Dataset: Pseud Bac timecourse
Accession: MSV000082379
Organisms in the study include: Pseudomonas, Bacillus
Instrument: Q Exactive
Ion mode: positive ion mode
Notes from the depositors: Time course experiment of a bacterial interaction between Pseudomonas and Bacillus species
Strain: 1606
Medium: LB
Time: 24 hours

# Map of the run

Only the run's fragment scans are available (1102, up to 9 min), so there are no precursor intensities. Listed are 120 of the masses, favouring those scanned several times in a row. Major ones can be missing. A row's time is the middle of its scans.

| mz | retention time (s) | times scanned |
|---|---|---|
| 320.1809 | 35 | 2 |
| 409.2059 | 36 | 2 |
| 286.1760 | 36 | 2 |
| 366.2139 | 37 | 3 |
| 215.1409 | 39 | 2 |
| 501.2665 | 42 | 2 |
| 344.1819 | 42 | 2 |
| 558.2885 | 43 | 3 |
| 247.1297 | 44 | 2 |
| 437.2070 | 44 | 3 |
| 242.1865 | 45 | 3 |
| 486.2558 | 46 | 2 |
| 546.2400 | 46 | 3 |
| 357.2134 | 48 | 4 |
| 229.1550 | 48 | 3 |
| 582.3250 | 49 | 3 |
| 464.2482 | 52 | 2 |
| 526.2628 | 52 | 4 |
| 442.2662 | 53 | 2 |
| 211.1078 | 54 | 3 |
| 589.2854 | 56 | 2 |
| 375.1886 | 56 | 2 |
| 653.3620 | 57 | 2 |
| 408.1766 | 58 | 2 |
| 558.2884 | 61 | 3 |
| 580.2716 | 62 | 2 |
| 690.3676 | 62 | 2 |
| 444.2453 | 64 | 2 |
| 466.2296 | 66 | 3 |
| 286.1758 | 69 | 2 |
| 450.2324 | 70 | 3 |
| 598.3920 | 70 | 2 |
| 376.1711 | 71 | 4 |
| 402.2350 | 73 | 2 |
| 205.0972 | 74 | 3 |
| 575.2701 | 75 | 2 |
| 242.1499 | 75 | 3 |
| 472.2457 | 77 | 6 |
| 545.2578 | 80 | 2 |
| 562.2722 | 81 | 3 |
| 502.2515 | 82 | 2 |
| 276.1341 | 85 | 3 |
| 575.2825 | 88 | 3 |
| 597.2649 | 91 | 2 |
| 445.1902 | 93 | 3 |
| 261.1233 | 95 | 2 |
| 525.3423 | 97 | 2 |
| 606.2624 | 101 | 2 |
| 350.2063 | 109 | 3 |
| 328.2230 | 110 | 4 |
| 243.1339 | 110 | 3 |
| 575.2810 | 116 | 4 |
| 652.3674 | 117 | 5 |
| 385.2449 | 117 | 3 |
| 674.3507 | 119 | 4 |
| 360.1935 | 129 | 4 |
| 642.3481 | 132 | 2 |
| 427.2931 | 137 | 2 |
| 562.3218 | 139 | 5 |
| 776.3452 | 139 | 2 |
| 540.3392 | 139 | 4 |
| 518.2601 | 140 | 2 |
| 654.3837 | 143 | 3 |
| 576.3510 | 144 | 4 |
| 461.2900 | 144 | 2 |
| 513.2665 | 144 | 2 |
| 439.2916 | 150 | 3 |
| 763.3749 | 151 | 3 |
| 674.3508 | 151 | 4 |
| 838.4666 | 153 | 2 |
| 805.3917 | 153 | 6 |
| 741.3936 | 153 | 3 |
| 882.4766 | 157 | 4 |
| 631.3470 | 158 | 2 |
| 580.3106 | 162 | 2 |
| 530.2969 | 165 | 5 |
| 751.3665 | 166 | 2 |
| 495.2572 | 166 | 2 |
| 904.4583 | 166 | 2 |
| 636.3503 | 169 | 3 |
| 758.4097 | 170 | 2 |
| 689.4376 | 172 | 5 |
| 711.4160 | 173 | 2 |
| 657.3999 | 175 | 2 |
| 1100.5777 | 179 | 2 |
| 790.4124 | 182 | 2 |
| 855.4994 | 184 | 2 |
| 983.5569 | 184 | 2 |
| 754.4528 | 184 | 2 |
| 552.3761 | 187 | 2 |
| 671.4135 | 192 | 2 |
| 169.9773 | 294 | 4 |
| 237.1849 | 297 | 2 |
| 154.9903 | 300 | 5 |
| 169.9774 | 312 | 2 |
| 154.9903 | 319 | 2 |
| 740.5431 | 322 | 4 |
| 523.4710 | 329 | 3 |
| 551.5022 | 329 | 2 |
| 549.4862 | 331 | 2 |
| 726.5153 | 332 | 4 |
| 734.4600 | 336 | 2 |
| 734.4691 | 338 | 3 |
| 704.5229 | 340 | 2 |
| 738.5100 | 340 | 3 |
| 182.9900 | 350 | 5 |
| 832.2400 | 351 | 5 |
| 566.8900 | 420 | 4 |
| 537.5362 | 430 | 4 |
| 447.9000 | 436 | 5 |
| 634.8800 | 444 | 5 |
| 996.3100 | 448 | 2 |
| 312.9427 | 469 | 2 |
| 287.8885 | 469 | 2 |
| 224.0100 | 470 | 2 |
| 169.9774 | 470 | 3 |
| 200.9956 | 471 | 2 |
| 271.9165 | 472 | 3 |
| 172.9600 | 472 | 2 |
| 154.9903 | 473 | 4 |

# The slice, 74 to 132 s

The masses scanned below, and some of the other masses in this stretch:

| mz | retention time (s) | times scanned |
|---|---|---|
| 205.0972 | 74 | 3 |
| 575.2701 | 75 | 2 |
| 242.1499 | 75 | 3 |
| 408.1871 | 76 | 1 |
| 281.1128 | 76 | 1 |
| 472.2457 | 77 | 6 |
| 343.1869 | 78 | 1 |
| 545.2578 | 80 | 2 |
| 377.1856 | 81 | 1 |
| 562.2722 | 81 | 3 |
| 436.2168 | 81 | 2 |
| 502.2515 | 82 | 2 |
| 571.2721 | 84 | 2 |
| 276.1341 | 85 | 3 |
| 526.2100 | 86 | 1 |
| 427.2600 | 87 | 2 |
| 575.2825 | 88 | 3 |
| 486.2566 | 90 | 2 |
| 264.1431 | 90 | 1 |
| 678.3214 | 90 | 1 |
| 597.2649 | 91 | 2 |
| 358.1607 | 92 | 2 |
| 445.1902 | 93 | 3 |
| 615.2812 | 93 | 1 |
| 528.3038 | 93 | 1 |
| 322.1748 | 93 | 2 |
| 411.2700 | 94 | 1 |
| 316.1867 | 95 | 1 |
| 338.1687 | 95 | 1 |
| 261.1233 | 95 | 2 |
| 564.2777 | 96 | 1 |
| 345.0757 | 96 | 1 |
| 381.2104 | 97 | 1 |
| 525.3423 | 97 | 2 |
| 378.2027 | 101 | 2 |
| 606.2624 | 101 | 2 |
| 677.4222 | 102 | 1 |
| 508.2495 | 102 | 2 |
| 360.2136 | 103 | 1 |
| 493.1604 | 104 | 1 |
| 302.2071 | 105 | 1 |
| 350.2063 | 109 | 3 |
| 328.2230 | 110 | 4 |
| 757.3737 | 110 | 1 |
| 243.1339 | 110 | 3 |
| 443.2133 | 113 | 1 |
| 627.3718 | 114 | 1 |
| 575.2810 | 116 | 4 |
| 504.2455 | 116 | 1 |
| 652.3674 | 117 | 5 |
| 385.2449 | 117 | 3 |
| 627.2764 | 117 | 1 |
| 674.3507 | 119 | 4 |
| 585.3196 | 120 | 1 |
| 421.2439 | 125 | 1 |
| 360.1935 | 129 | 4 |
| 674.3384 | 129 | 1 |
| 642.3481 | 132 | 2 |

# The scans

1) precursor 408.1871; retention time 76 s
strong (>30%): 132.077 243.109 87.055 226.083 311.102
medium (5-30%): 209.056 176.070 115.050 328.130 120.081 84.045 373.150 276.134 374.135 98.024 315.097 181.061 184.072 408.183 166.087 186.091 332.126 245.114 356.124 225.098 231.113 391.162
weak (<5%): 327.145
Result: Losses from the precursor: H2O + NH3 to 373.150. Likely Asn-Gln-Phe, NC(=O)CCC(NC(=O)C(N)CC(N)=O)C(=O)NC(Cc1ccccc1)C(=O)O or a close isomer (C18H25N5O6, [M+H]+). Confidence 0.74.

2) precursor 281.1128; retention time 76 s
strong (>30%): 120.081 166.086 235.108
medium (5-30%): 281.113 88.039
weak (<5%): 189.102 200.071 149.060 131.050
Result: Losses from the precursor: CH2O2 to 235.108. Tentatively beta-aspartyl-phenylalanine, NC(CC(=O)NC(Cc1ccccc1)C(=O)O)C(=O)O (C13H16N2O5, [M+H]+). Confidence 0.60.
Chance of each structure for C13H16N2O5 [M+H]+:
beta-aspartyl-phenylalanine, NC(CC(=O)NC(Cc1ccccc1)C(=O)O)C(=O)O (60%)
Asp-Phe, NC(CC(=O)O)C(=O)NC(Cc1ccccc1)C(=O)O (5%)
not listed (35%)

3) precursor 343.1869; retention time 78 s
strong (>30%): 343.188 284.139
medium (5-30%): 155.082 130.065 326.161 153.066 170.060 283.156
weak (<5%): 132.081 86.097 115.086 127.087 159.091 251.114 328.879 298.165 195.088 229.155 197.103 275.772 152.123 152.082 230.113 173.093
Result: Losses from the precursor: NH3 to 326.161. Assigned product ions: 284.139 C16H18N3O2+, 155.082 C7H11N2O2+. Tentatively NC(N)=NCCCC1NC(=O)C(Cc2c[nH]c3ccccc23)NC1=O or a related isomer (C17H22N6O2, [M+H]+). Confidence 0.56.

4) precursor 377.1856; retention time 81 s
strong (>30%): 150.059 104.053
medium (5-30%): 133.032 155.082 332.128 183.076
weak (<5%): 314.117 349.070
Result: Fragments with one fitting formula: 155.082 C7H11N2O2+. Tentative formulas, best first: C15H29N4O5S+ 0.33.

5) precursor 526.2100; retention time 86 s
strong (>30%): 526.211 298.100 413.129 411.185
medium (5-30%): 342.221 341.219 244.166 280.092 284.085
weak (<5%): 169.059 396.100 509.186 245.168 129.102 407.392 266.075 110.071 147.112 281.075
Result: Likely formula C20H33N5O10 ([M+Na]+, ion C20H33N5NaO10+). Confidence 0.86.

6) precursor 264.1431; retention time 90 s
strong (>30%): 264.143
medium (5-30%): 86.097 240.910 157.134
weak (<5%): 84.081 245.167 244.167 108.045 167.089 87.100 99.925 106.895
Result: Fragments with one fitting formula: 108.045 C6H6NO+, 86.097 C5H12N+, 84.081 C5H10N+. Often a marker: 86.097 (leucine or isoleucine immonium), 84.081 (lysine or pipecolate immonium); isomers are possible.

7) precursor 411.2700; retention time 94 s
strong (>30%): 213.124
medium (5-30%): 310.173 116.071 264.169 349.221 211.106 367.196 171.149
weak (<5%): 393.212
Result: Fragments with one fitting formula: 171.149 C9H19N2O+, 116.071 C5H10NO2+. Tentative formulas, best first: C18H39N2O8+ 0.27.

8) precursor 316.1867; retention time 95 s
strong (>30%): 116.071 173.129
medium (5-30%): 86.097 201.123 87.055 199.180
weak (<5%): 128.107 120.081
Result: Likely formula C14H25N3O5 ([M+H]+, ion C14H26N3O5+). Confidence 0.98.
Chance of each structure for C14H25N3O5 [M+H]+:
Thr-Val-Pro, CC(C)C(NC(=O)C(N)C(C)O)C(=O)N1CCCC1C(=O)O (29%)
Val-Thr-Pro, CC(C)C(N)C(=O)NC(C(=O)N1CCCC1C(=O)O)C(C)O (5%)
Leu-Ser-Pro, CC(C)CC(N)C(=O)NC(CO)C(=O)N1CCCC1C(=O)O (4%)
Ser-Leu-Pro, CC(C)CC(NC(=O)C(N)CO)C(=O)N1CCCC1C(=O)O (4%)
not listed (58%)

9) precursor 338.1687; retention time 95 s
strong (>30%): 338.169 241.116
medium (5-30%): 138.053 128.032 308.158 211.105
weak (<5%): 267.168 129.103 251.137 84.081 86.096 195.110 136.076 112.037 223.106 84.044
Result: Comes out with scan 8, and together they fit one molecule, C14H25N3O5, as [M+H]+ there and [M+Na]+ here. The ion is then C14H25N3NaO5+.
Chance of each structure for C14H25N3O5 [M+Na]+:
Ser-Ile-Pro, CCC(C)C(NC(=O)C(N)CO)C(=O)N1CCCC1C(=O)O (9%)
Ser-Leu-Pro, CC(C)CC(NC(=O)C(N)CO)C(=O)N1CCCC1C(=O)O (4%)
not listed (87%)

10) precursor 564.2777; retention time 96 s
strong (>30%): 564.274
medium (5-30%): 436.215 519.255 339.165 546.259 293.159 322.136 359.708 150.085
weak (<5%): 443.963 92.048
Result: Losses from the precursor: CH3NO to 519.255. Likely formula C23H39N7O8 ([M+Na]+, ion C23H39N7NaO8+). Confidence 0.83. Likely class: Polypeptides. This scan alone may not settle the call.

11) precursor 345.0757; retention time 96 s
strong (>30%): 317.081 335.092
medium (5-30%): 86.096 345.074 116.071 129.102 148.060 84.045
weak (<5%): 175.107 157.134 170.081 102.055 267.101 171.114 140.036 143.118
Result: Losses from the precursor: CO to 317.081. Fragments with one fitting formula: 148.060 C5H10NO4+, 129.102 C6H13N2O+, 116.071 C5H10NO2+, 86.096 C5H12N+, 84.045 C4H6NO+. Often a marker: 86.096 (leucine or isoleucine immonium); isomers are possible.

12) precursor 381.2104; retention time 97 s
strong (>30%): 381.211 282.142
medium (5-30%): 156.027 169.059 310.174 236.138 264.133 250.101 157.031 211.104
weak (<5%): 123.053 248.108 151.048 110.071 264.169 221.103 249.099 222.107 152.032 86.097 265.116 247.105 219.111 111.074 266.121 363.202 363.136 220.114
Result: Fragments: 282.142 C11H21N3NaO4+, 156.027 C4H7NNaO4+. Best ion formula, uncertain: C16H30N4NaO5+. Confidence 0.61.
Chance of each structure for C16H30N4O5 [M+Na]+:
Gln-Ile-Val, CCC(C)C(NC(=O)C(N)CCC(N)=O)C(=O)NC(C(=O)O)C(C)C (6%)
CC(C)CC(N)C(=O)NC(C)C(=O)NCC(=O)NC(C(=O)O)C(C)C (5%)
not listed (89%)

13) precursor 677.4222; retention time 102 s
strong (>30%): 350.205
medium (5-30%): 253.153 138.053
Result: Best ion formula, uncertain: C32H58N6NaO8+. Confidence 0.89.

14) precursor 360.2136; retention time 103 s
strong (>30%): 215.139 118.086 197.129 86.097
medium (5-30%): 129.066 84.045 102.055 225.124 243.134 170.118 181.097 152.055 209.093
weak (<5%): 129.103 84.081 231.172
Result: Peaks explained: 215.139 C10H19N2O3+, 197.129 C10H17N2O2+, 129.066 C5H9N2O2+, 118.086 C5H12NO2+, 86.097 C5H12N+, 84.045 C4H6NO+. Tentatively Glu-Ile-Val, CCC(C)C(NC(=O)C(N)CCC(=O)O)C(=O)NC(C(=O)O)C(C)C or a related isomer (C16H29N3O6, [M+H]+). Confidence 0.51.
Chance of each structure for C16H29N3O6 [M+H]+:
Glu-Ile-Val, CCC(C)C(NC(=O)C(N)CCC(=O)O)C(=O)NC(C(=O)O)C(C)C (34%)
Glu-Leu-Val, CC(C)CC(NC(=O)C(N)CCC(=O)O)C(=O)NC(C(=O)O)C(C)C (9%)
not listed (57%)

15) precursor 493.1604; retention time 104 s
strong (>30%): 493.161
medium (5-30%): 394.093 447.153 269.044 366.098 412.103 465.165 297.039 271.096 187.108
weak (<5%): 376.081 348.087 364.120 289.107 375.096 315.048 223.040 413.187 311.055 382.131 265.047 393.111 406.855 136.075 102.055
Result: Losses from the precursor: CO to 465.165. Tentative formulas, best first: C26H25N2O8+ 0.88. If C26H25N2O8+: assigned product ions: 447.153 C25H23N2O6+, 394.093 C21H16NO7+, 366.098 C20H16NO6+, 269.044 C15H9O5+.

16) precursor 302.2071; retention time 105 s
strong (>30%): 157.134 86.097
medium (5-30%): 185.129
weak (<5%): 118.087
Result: Assigned product ions: 157.134 C8H17N2O+, 86.097 C5H12N+. Tentatively Ala-Ile-Val, CCC(C)C(NC(=O)C(C)N)C(=O)NC(C(=O)O)C(C)C or a related isomer (C14H27N3O4, [M+H]+). Confidence 0.59.

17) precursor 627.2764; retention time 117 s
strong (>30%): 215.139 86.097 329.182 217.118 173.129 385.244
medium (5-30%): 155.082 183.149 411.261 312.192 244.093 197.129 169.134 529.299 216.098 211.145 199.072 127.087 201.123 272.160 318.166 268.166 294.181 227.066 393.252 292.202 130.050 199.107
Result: Losses from the precursor: H3PO4 to 529.299. Fragments with one fitting formula: 173.129 C8H17N2O2+, 169.134 C9H17N2O+, 155.082 C7H11N2O2+, 127.087 C6H11N2O+, 86.097 C5H12N+. Often a marker: 86.097 (leucine or isoleucine immonium); isomers are possible.

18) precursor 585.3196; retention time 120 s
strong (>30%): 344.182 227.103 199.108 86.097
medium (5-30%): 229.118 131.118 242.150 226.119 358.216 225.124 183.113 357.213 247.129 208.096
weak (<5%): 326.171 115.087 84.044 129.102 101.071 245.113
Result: Fragments with one fitting formula: 131.118 C6H15N2O+, 86.097 C5H12N+. Often a marker: 86.097 (leucine or isoleucine immonium); isomers are possible.

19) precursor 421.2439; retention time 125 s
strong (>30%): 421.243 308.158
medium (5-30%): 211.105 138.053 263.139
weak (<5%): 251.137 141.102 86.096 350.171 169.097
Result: Ion formula C21H33N4O5+; adduct and structure open. Possibly formed in the source.

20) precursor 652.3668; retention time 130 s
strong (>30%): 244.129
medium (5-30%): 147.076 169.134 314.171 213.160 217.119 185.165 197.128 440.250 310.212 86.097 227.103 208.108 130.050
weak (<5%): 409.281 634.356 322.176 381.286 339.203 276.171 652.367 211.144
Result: Fragment formulas: 314.171 C14H24N3O5+, 244.129 C10H18N3O4+, 217.119 C9H17N2O4+, 213.160 C11H21N2O2+, 169.134 C9H17N2O+, 147.076 C5H11N2O3+. Likely formula C30H49N7O9 ([M+H]+, ion C30H50N7O9+). Confidence 0.90.

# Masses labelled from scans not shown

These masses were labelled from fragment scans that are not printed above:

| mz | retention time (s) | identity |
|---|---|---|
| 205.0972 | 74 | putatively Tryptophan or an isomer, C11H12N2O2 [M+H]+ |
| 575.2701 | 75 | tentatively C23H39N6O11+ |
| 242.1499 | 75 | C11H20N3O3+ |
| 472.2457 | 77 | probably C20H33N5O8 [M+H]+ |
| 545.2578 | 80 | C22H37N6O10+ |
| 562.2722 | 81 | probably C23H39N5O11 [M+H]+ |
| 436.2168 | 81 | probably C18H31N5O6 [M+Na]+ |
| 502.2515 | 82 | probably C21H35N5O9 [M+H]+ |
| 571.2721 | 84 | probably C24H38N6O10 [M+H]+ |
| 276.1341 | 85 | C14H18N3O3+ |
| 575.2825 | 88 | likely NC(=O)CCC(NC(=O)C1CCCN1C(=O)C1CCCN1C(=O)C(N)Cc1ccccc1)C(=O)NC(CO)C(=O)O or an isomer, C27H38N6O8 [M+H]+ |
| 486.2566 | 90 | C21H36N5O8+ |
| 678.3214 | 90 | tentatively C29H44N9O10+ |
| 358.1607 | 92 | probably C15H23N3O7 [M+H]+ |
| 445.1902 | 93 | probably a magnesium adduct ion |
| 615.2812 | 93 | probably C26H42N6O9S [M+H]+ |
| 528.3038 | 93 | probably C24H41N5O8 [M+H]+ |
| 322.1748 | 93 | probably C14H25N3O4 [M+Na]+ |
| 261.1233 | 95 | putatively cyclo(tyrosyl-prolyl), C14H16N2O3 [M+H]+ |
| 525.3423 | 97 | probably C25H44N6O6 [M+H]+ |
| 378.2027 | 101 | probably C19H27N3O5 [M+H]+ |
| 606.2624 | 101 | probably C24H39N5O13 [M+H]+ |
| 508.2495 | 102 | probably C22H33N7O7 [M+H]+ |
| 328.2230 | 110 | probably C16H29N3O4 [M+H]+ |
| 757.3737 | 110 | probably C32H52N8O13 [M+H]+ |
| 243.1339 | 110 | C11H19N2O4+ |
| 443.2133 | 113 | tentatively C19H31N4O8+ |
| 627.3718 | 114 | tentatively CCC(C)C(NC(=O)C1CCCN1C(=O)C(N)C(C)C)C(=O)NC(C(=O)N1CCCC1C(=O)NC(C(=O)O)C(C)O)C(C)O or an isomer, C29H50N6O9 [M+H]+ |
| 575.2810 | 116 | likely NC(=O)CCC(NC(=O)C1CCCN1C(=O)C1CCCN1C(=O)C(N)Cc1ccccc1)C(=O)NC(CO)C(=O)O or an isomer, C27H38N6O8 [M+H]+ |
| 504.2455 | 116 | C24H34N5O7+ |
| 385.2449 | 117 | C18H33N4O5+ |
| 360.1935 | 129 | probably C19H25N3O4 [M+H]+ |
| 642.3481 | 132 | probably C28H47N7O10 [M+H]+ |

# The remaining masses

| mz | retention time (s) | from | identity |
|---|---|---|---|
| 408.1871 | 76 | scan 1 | likely Asn-Gln-Phe or an isomer, C18H25N5O6 [M+H]+ |
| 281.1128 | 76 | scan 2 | tentatively beta-aspartyl-phenylalanine, C13H16N2O5 [M+H]+ |
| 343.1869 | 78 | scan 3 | tentatively NC(N)=NCCCC1NC(=O)C(Cc2c[nH]c3ccccc23)NC1=O or an isomer, C17H22N6O2 [M+H]+ |
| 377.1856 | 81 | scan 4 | unknown |
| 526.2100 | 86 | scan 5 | probably C20H33N5O10 [M+Na]+ |
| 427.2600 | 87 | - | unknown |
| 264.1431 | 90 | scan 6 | unknown |
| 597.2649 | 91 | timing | probably [M+Na]+ of the molecule that gives 575.2825 (C27H38N6O8) |
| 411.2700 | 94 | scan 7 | unknown |
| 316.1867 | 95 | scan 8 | probably C14H25N3O5 [M+H]+ |
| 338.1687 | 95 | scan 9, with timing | probably [M+Na]+ of the molecule that gives 316.1867 (C14H25N3O5) |
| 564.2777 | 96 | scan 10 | probably C23H39N7O8 [M+Na]+ |
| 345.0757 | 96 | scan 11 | unknown |
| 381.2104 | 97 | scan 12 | tentatively C16H30N4NaO5+ |
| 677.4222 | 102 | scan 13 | tentatively C32H58N6NaO8+ |
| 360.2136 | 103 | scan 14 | tentatively Glu-Ile-Val or an isomer, C16H29N3O6 [M+H]+ |
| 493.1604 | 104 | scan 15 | unknown |
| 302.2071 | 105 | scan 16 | tentatively Ala-Ile-Val or an isomer, C14H27N3O4 [M+H]+ |
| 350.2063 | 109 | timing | probably [M+Na]+ of the molecule that gives 328.2230 (C16H29N3O4) |
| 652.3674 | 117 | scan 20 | probably C30H49N7O9 [M+H]+ |
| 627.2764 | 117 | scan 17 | unknown |
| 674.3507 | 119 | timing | probably [M+Na]+ of the molecule that gives 652.3674 (C30H49N7O9) |
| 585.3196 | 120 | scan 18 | unknown |
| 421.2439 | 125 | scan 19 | probably C21H33N4O5+ |
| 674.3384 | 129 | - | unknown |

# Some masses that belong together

- At 88 s, 2 masses probably come from one molecule, likely NC(=O)CCC(NC(=O)C1CCCN1C(=O)C1CCCN1C(=O)C(N)Cc1ccccc1)C(=O)NC(CO)C(=O)O or an isomer (C27H38N6O8): 575.2825 [M+H]+ and 597.2649 [M+Na]+.
- At 95 s, 2 masses probably come from one molecule, C14H25N3O5: 316.1867 [M+H]+ and 338.1687 [M+Na]+.
- At 110 s, 2 masses probably come from one molecule, C16H29N3O4: 328.2230 [M+H]+ and 350.2063 [M+Na]+.
- At 117 s, 2 masses probably come from one molecule, C30H49N7O9: 652.3674 [M+H]+ and 674.3507 [M+Na]+.